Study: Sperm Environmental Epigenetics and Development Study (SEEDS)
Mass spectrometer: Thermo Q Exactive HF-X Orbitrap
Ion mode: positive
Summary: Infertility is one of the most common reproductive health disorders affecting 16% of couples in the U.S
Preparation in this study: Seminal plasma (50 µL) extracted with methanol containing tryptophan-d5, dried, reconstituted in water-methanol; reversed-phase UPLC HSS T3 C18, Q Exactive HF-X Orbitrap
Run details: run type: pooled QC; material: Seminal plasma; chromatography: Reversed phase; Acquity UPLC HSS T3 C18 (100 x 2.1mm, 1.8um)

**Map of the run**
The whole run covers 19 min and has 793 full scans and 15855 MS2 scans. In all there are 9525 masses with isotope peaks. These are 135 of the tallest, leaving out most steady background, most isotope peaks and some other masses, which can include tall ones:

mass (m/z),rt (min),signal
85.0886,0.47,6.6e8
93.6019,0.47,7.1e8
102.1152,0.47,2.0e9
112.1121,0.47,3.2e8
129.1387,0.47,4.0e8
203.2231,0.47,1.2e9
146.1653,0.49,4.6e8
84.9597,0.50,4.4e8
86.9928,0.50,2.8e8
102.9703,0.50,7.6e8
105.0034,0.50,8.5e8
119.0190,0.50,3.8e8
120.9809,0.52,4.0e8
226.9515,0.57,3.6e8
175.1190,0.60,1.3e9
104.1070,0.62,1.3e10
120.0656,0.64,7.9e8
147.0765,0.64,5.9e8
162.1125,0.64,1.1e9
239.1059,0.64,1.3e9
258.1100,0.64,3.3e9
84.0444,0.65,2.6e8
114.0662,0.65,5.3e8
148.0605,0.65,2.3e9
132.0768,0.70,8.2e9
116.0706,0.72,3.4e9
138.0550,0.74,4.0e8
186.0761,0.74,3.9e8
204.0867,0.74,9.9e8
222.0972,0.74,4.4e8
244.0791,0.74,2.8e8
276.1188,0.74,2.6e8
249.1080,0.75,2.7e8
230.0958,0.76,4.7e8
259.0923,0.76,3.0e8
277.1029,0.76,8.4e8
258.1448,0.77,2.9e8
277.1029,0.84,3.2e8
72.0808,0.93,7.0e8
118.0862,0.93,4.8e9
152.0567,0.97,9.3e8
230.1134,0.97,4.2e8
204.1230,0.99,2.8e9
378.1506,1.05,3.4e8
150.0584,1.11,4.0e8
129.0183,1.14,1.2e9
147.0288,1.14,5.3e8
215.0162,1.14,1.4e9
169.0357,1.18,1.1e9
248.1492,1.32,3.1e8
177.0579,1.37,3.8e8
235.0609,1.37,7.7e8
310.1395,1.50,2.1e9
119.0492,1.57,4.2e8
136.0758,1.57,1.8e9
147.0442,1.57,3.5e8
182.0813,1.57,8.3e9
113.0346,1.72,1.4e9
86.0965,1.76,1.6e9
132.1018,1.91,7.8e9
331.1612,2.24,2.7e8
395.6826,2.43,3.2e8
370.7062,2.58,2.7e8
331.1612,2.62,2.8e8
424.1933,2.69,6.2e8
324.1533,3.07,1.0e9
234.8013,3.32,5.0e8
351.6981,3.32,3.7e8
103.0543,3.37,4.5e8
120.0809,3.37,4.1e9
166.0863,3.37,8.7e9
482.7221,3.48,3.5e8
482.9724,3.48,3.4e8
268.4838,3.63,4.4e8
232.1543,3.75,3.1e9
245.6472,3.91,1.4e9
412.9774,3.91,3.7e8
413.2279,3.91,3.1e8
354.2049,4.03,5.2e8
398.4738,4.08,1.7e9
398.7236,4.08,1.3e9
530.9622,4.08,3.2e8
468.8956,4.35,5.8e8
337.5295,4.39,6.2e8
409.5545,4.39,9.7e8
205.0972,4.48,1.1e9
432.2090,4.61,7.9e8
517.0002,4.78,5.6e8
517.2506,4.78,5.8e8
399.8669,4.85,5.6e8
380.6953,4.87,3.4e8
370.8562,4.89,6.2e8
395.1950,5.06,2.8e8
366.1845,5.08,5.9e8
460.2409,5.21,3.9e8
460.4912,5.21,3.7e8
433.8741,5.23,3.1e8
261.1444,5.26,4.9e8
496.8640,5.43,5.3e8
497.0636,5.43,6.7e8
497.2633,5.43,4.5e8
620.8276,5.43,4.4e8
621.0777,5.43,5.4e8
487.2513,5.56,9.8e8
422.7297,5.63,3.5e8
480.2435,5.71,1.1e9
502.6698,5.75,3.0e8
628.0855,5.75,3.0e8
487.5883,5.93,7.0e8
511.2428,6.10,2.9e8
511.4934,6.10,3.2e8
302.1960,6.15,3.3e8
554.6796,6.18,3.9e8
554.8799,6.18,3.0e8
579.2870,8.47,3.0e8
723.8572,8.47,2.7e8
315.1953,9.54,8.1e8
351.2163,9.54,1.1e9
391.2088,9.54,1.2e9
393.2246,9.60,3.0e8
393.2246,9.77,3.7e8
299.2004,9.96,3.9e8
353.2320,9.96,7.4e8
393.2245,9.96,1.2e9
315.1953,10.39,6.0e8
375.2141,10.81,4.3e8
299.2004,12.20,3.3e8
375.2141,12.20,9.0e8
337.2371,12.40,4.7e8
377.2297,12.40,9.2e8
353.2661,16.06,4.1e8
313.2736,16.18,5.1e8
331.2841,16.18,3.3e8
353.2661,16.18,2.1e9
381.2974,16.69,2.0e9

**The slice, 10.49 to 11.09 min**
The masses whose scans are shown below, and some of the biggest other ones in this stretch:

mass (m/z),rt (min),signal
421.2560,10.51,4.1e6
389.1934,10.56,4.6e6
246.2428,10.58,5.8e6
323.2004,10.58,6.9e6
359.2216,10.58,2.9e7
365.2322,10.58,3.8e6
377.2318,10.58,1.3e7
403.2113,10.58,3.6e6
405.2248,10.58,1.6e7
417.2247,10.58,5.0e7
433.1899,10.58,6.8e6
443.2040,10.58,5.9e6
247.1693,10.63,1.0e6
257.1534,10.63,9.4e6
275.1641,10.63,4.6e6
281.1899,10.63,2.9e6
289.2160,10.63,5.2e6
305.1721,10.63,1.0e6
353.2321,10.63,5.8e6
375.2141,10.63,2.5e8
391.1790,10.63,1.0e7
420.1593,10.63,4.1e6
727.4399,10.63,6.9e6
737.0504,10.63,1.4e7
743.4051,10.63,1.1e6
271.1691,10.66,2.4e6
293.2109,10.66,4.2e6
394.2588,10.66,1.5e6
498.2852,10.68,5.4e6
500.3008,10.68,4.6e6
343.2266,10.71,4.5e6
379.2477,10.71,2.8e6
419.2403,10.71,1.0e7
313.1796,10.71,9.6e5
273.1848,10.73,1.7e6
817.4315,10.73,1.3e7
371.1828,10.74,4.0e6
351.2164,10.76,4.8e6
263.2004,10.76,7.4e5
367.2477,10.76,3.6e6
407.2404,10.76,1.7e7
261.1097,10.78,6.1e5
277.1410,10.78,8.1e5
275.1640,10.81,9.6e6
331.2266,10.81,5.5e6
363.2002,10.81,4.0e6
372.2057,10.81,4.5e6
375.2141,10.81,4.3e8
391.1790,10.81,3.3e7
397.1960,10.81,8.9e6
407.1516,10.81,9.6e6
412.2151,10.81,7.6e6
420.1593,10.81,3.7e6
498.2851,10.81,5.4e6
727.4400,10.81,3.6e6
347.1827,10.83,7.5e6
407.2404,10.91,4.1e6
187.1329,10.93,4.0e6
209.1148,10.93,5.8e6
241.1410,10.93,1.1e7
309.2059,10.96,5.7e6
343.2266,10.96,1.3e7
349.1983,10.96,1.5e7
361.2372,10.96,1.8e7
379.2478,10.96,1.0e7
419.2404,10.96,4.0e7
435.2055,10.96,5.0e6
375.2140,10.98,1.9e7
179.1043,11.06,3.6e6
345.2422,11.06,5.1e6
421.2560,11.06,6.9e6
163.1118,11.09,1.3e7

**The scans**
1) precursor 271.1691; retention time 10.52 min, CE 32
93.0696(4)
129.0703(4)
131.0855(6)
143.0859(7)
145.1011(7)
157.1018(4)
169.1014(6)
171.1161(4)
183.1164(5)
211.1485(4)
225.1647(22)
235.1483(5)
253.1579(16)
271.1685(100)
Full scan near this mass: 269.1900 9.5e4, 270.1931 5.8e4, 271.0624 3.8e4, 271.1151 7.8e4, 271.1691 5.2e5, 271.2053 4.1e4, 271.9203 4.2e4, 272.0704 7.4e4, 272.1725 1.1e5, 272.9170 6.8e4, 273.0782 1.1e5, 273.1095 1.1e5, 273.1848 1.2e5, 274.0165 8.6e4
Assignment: Composition C18H23O2+; not identified further.

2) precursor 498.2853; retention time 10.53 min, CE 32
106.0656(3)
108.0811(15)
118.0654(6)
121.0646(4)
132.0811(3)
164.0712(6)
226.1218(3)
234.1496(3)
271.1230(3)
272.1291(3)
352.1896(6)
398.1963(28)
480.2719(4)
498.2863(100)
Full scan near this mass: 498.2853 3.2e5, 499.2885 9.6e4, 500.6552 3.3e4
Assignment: Composition C29H40NO6+; not identified further. Class: Carboxylic acids and derivatives.

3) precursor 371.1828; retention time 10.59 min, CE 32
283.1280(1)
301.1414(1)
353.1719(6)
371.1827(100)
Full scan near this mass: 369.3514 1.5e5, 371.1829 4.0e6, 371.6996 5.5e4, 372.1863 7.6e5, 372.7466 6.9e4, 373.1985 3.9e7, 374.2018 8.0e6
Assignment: Assigned product ions: 353.1719 C20H26NaO4+, 301.1414 C16H22NaO4+. Ion C20H28NaO5+, likely [M+Na]+ of C20H28O5; structure open.
Chance of each structure for C20H28O5 [M+Na]+: Isocohumulone, CC(C)=CCC(=O)C1(O)C(O)=C(C(=O)C(C)C)C(=O)C1CC=C(C)C (25%); C=C(C)C1CC2(O)C(CC3C(=O)C(C(=O)C(C)C)=C(O)C32O)C1(C)C (13%); not listed (62%)

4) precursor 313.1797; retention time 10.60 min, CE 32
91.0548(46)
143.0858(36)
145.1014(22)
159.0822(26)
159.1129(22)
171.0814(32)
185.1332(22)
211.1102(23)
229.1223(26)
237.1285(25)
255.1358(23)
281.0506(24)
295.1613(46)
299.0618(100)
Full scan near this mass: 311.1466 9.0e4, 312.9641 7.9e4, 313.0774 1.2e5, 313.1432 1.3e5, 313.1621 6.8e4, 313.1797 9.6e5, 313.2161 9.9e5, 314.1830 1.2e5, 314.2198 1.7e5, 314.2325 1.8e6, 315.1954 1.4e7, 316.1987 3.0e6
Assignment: Small ions: 145.1014 C11H13+, 143.0858 C11H11+, 91.0548 C7H7+. The spectrum may be mixed.

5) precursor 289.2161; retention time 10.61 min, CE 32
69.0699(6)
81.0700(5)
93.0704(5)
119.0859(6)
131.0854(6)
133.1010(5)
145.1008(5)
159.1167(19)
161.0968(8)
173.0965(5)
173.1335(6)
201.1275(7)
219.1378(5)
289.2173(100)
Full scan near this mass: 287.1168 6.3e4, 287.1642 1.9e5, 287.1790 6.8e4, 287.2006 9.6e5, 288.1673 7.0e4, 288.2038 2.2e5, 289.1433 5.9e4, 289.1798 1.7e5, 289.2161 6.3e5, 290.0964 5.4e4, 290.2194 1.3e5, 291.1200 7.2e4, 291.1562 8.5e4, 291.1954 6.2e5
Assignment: Composition C19H29O2+; not identified further.

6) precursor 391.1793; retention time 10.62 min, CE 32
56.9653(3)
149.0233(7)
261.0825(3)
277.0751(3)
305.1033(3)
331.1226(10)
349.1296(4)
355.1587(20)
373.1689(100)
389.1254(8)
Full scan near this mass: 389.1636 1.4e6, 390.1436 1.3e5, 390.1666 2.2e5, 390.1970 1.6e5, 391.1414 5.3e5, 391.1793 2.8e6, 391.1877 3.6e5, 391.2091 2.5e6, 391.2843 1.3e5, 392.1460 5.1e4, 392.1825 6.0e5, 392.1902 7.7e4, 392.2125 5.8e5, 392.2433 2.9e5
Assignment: Likely metal adduct ion. The spectrum may be mixed.

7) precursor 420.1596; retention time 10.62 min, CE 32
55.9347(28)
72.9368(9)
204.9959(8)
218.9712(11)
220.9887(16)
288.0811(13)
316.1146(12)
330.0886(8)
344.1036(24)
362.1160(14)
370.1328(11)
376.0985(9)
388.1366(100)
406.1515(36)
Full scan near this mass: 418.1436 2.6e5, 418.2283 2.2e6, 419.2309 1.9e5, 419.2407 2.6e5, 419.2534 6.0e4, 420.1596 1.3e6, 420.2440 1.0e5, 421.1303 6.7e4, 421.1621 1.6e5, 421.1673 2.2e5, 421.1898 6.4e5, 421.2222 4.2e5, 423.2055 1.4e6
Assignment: Probably not a sample metabolite as such: iron adduct ion, FeC18H35NO4Cl+. A better scan would help confirm this.

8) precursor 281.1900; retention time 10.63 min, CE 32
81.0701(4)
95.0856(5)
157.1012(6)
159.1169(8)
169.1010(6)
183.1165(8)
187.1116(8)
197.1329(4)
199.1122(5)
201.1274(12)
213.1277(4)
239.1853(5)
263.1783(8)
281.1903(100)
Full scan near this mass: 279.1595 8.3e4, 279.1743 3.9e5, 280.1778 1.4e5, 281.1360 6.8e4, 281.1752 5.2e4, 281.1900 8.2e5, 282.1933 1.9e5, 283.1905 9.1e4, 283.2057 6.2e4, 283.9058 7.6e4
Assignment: Assigned product ions: 201.1274 C14H17O+, 187.1116 C13H15O+, 183.1165 C14H15+, 159.1169 C12H15+. Composition C20H25O+; not identified further.

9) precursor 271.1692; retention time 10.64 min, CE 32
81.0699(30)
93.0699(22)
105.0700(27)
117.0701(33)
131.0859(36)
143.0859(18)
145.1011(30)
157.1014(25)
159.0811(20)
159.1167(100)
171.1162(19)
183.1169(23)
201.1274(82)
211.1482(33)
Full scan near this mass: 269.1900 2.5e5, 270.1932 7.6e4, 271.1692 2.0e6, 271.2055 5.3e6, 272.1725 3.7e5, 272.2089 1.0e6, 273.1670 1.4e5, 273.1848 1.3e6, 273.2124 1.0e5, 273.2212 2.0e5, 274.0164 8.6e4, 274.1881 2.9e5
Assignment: Composition C18H23O2+; not identified further.

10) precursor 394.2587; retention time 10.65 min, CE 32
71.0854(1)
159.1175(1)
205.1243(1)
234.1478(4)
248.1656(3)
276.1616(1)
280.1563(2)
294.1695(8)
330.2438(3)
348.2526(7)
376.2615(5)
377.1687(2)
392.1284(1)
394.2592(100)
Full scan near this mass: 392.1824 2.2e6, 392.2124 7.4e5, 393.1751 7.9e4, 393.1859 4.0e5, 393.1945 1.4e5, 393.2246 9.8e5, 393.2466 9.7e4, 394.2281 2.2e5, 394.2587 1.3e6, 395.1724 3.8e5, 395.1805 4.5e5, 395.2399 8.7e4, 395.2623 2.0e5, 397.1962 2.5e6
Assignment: Fragment formulas: 348.2526 C21H34NO3+, 294.1695 C16H24NO4+, 248.1656 C15H22NO2+. Composition C22H36NO5+; not identified further.

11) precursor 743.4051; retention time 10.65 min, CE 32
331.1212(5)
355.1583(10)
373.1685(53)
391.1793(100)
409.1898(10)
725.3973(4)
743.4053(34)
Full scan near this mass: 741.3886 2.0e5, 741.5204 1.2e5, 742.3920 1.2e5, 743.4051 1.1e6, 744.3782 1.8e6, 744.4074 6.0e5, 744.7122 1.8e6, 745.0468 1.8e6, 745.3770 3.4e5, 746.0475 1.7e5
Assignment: Formula C37H52F2N8O6 ([M+H]+), rings plus double bonds: 15. No structure assigned.

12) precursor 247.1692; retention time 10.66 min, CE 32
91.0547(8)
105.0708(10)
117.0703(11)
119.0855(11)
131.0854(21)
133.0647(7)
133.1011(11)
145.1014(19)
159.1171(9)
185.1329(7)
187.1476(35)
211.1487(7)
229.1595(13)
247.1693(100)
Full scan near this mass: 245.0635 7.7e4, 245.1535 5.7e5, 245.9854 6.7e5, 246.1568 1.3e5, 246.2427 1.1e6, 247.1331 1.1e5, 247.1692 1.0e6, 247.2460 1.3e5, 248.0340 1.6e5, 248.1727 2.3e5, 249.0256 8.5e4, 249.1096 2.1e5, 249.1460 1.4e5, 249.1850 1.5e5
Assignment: Peaks explained: 187.1476 C14H19+, 145.1014 C11H13+, 131.0854 C10H11+. Composition C16H23O2+; not identified further.

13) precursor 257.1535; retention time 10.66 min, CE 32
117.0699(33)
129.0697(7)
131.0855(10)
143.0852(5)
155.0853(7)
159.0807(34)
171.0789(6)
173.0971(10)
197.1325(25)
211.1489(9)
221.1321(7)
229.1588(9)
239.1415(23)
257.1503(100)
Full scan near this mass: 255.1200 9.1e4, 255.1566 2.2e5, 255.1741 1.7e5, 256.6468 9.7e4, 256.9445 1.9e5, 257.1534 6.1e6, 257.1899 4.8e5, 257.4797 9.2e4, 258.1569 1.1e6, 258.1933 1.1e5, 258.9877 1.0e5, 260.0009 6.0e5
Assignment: Ranked ion formulas (unconfirmed): C17H21O2+, score 0.97. If C17H21O2+: peaks explained: 211.1489 C16H19+, 197.1325 C15H17+, 173.0971 C12H13O+, 159.0807 C11H11O+, 131.0855 C10H11+, 117.0699 C9H9+. Precursor loses CO to 229.1588, 2 H2O to 221.1321, CH2O2 to 211.1489, C2H4O2 to 197.1325.

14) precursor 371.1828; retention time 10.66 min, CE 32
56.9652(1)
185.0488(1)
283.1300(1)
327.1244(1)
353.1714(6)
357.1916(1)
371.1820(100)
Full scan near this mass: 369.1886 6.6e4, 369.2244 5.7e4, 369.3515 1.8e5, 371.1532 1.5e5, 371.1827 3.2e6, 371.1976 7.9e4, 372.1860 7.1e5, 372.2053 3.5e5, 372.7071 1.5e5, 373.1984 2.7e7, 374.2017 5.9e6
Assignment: Best ion formula, uncertain: C20H28NaO5+. A better scan would help confirm this.

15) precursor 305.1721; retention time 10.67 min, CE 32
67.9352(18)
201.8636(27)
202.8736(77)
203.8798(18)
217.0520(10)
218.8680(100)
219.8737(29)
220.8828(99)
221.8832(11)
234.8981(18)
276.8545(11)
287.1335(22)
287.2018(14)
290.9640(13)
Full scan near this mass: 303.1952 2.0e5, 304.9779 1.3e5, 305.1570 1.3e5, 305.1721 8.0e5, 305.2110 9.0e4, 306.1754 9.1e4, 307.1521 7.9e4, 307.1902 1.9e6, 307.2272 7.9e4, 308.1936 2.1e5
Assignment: Composition C16H26NaO4+; not identified further. This ion alone may not settle the call.

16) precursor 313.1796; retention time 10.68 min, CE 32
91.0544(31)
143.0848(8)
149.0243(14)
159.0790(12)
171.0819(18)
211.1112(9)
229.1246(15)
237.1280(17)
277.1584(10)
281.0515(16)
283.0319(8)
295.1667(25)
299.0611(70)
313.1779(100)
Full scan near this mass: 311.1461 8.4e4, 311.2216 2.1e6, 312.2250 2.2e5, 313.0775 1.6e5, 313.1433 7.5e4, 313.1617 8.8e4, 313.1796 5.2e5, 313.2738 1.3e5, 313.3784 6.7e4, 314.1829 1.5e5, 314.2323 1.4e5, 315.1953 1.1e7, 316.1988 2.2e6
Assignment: Precursor loses 2 H2O to 277.1584. Small ions: 91.0544 C7H7+.

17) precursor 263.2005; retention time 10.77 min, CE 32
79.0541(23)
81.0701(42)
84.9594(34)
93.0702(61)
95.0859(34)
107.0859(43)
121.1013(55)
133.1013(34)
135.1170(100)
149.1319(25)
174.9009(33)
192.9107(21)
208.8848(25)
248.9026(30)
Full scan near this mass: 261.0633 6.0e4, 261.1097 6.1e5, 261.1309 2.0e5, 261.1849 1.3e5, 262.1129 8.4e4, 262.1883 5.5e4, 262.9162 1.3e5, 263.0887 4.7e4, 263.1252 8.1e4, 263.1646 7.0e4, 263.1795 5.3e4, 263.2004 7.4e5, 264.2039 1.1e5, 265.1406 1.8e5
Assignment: Ranked ion formulas (unconfirmed): C17H27O2+, score 0.77. Small ions: 135.1170 C10H15+, 121.1013 C9H13+, 107.0859 C8H11+, 93.0702 C7H9+, 81.0701 C6H9+.

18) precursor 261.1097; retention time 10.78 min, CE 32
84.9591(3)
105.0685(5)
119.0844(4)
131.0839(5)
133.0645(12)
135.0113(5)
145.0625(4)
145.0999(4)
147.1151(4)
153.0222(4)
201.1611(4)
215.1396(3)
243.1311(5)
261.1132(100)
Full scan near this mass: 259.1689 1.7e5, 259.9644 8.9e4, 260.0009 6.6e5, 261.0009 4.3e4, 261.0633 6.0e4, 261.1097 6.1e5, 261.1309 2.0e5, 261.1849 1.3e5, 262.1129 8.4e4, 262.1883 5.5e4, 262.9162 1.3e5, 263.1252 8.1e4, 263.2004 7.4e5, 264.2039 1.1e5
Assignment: No confident match or formula.

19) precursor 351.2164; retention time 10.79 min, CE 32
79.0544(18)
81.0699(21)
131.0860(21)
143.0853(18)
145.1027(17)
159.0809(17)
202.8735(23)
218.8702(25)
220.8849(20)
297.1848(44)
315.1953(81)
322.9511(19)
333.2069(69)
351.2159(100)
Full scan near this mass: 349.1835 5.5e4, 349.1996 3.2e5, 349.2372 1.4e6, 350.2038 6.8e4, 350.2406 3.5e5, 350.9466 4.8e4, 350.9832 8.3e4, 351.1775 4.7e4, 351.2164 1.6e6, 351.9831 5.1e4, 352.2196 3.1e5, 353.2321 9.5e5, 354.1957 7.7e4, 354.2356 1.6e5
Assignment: Ion C20H31O5+, likely [M+H]+ of C20H30O5; structure open.
Chance of each structure for C20H30O5 [M+H]+: 19-hydroxy-PGB2, CC(O)CCCC(O)C=CC1=C(CC=CCCCC(=O)O)C(=O)CC1 (12%); not listed (88%)

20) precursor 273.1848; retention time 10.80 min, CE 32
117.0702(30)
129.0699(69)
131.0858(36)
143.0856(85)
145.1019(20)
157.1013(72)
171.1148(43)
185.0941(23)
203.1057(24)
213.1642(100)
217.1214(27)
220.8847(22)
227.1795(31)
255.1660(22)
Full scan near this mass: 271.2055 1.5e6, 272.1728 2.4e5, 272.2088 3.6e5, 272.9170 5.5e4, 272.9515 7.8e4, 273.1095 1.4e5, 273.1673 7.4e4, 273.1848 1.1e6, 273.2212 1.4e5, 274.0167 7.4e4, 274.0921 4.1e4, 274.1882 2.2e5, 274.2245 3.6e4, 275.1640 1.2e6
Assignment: Ranked ion formulas (unconfirmed): C18H25O2+, score 0.69. If C18H25O2+: assigned ions: 213.1642 C16H21+, 143.0856 C11H11+. Precursor loses CH2O2 to 227.1795, C4H8 to 217.1214, C2H4O2 to 213.1642.

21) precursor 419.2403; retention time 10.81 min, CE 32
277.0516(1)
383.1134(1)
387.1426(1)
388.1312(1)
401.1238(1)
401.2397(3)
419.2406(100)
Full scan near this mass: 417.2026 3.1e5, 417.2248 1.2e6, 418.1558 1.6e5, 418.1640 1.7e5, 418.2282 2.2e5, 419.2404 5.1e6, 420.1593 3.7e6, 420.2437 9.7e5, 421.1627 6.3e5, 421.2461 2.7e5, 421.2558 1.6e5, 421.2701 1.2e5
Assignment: Composition C22H36NaO6+; not identified further. A better scan would help confirm this.

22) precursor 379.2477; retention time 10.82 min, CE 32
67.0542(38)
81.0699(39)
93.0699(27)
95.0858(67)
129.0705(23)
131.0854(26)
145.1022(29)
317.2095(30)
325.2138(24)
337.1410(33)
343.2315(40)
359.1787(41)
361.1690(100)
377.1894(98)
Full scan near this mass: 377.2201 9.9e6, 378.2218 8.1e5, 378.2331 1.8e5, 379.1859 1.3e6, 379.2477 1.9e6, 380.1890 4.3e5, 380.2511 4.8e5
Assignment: Composition C22H35O5+; not identified further. A better scan would help confirm this.

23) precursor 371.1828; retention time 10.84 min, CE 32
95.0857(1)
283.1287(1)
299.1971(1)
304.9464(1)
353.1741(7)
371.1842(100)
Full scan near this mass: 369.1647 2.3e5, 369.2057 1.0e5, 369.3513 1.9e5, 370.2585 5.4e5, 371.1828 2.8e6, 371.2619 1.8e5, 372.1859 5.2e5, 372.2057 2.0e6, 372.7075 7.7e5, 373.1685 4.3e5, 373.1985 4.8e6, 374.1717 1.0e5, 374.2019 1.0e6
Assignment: Best ion formula, uncertain: C20H28NaO5+. A better scan would help confirm this.

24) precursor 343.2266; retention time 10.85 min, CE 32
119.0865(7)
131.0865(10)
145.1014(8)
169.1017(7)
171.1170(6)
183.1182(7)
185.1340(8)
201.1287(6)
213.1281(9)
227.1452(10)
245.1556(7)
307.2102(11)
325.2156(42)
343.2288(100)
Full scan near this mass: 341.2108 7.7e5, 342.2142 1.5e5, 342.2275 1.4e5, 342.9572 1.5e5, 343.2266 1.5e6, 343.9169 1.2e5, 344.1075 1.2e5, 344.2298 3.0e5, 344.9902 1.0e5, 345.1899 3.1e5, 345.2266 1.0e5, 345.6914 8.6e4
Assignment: Composition C22H31O3+; not identified further.
Chance of each structure for C22H32O4 [M+H-H2O]+: Iloprost, CC#CCC(C)C(O)C=CC1C(O)CC2CC(=CCCCC(=O)O)CC21 (11%); not listed (89%)

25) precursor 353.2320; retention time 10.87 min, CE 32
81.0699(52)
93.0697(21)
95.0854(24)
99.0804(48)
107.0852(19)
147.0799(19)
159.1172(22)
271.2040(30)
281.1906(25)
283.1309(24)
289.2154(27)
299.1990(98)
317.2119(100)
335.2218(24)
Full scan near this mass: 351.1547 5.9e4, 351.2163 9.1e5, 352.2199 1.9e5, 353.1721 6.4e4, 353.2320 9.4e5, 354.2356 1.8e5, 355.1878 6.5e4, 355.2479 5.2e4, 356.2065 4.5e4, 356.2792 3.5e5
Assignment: Composition C20H33O5+; not identified further.
Chance of each structure: 15-keto Prostaglandin E1, CCCCCC(=O)C=CC1C(O)CC(=O)C1CCCCCCC(=O)O as [M+H]+ (19%); CC(O)CCCC(O)C=CC1C=CC(=O)C1CCCCCCC(=O)O as [M+H]+ (12%); 20-hydroxy prostaglandin A1, O=C(O)CCCCCCC1C(=O)C=CC1C=CC(O)CCCCCO as [M+H]+ (6%); 19R-Hydroxy-PGE1, CC(O)CCCC(O)C=CC1C(O)CC(=O)C1CCCCCCC(=O)O as [M+H-H2O]+ (5%); CCCCCC(=O)C=CC1CC(O)C(=O)C1CCCCCCC(=O)O as [M+H]+ (5%); not listed (53%)

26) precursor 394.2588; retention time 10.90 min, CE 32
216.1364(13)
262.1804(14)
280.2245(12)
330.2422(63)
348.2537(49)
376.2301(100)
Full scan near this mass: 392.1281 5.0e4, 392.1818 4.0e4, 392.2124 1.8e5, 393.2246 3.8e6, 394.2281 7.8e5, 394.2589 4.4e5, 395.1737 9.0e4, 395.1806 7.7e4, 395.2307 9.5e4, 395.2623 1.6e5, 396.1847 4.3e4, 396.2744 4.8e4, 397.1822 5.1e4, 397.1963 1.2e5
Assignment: Peaks explained: 348.2537 C21H34NO3+, 330.2422 C21H32NO2+. Composition C22H36NO5+; not identified further. The spectrum may be mixed.

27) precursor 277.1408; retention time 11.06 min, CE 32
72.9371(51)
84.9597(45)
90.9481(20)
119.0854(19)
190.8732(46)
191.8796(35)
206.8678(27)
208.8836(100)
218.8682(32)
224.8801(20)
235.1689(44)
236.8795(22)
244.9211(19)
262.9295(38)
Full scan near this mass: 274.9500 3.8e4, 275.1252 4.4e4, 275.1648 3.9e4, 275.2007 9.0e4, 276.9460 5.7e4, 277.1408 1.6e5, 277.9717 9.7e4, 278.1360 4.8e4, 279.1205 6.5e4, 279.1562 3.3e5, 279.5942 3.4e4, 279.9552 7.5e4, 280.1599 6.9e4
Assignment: Likely inorganic or metal-containing ion.

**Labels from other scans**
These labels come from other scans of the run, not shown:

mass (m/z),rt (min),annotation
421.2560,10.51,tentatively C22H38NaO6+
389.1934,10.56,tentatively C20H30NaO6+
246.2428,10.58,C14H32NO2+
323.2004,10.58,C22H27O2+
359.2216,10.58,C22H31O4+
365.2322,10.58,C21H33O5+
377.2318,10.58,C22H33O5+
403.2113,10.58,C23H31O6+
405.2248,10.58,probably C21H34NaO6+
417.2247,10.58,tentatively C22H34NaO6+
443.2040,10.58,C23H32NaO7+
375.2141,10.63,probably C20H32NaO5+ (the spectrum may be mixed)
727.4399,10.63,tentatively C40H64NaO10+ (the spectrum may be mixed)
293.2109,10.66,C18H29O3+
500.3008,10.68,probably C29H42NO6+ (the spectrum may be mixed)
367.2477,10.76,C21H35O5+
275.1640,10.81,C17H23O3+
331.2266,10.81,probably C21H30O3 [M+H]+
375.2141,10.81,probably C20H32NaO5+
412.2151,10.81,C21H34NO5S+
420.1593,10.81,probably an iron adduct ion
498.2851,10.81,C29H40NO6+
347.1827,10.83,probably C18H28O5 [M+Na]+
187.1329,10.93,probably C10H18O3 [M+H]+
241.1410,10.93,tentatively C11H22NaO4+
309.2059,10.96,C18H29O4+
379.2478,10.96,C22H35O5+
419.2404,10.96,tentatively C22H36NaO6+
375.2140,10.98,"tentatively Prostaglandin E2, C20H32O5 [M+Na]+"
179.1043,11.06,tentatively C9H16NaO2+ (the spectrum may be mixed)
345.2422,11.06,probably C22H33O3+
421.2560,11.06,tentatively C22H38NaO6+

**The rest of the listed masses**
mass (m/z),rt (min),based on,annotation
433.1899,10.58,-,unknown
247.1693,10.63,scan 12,C16H23O2+
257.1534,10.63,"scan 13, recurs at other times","unknown (perhaps background, or a peak's tail)"
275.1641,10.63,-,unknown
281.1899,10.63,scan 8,C20H25O+
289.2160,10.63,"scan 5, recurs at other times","C19H29O2+ (perhaps background, or a peak's tail)"
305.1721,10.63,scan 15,probably C16H26NaO4+
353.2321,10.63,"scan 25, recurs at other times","C20H33O5+ (perhaps background, or a peak's tail)"
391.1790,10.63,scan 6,probably a metal adduct ion
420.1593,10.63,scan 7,probably an iron adduct ion
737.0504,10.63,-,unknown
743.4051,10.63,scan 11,probably C37H52F2N8O6 [M+H]+
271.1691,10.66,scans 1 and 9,C18H23O2+
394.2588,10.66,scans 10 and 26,C22H36NO5+
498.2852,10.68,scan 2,C29H40NO6+
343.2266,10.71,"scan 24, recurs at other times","C22H31O3+ (perhaps background, or a peak's tail)"
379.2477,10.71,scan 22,probably C22H35O5+
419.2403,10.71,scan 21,probably C22H36NaO6+
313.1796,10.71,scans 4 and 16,unknown
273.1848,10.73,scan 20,unknown
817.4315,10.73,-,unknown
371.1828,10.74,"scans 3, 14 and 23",probably C20H28O5 [M+Na]+
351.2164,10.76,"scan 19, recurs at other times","probably C20H30O5 [M+H]+ (perhaps background, or a peak's tail)"
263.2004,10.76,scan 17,unknown
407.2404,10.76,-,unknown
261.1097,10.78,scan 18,unknown
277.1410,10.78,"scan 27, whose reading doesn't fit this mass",unknown
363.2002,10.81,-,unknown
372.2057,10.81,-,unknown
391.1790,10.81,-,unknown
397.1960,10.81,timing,probably [M+2Na-H]+ of the molecule that gives 375.2141 (C20H32O5)
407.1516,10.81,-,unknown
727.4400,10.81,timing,probably [2M+Na]+ of the molecule that gives 375.2141 (C20H32O5)
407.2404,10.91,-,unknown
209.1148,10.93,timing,probably [M+Na]+ of the molecule that gives 187.1329 (C10H18O3)
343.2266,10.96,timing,probably [M+H-2H2O]+ of the molecule that gives 379.2478 (C22H34O5)
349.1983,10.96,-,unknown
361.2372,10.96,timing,probably [M+H-H2O]+ of the molecule that gives 379.2478 (C22H34O5)
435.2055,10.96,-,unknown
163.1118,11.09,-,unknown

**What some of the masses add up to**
- At 10.81 min, 3 masses probably come from one molecule, C20H32O5: 375.2141 [M+Na]+, 397.1960 [M+2Na-H]+ and 727.4400 [2M+Na]+.
- At 10.93 min, 2 masses probably come from one molecule, C10H18O3: 187.1329 [M+H]+ and 209.1148 [M+Na]+.
- At 10.96 min, 3 masses probably come from one molecule, C22H34O5: 379.2478 [M+H]+, 361.2372 [M+H-H2O]+ and 343.2266 [M+H-2H2O]+.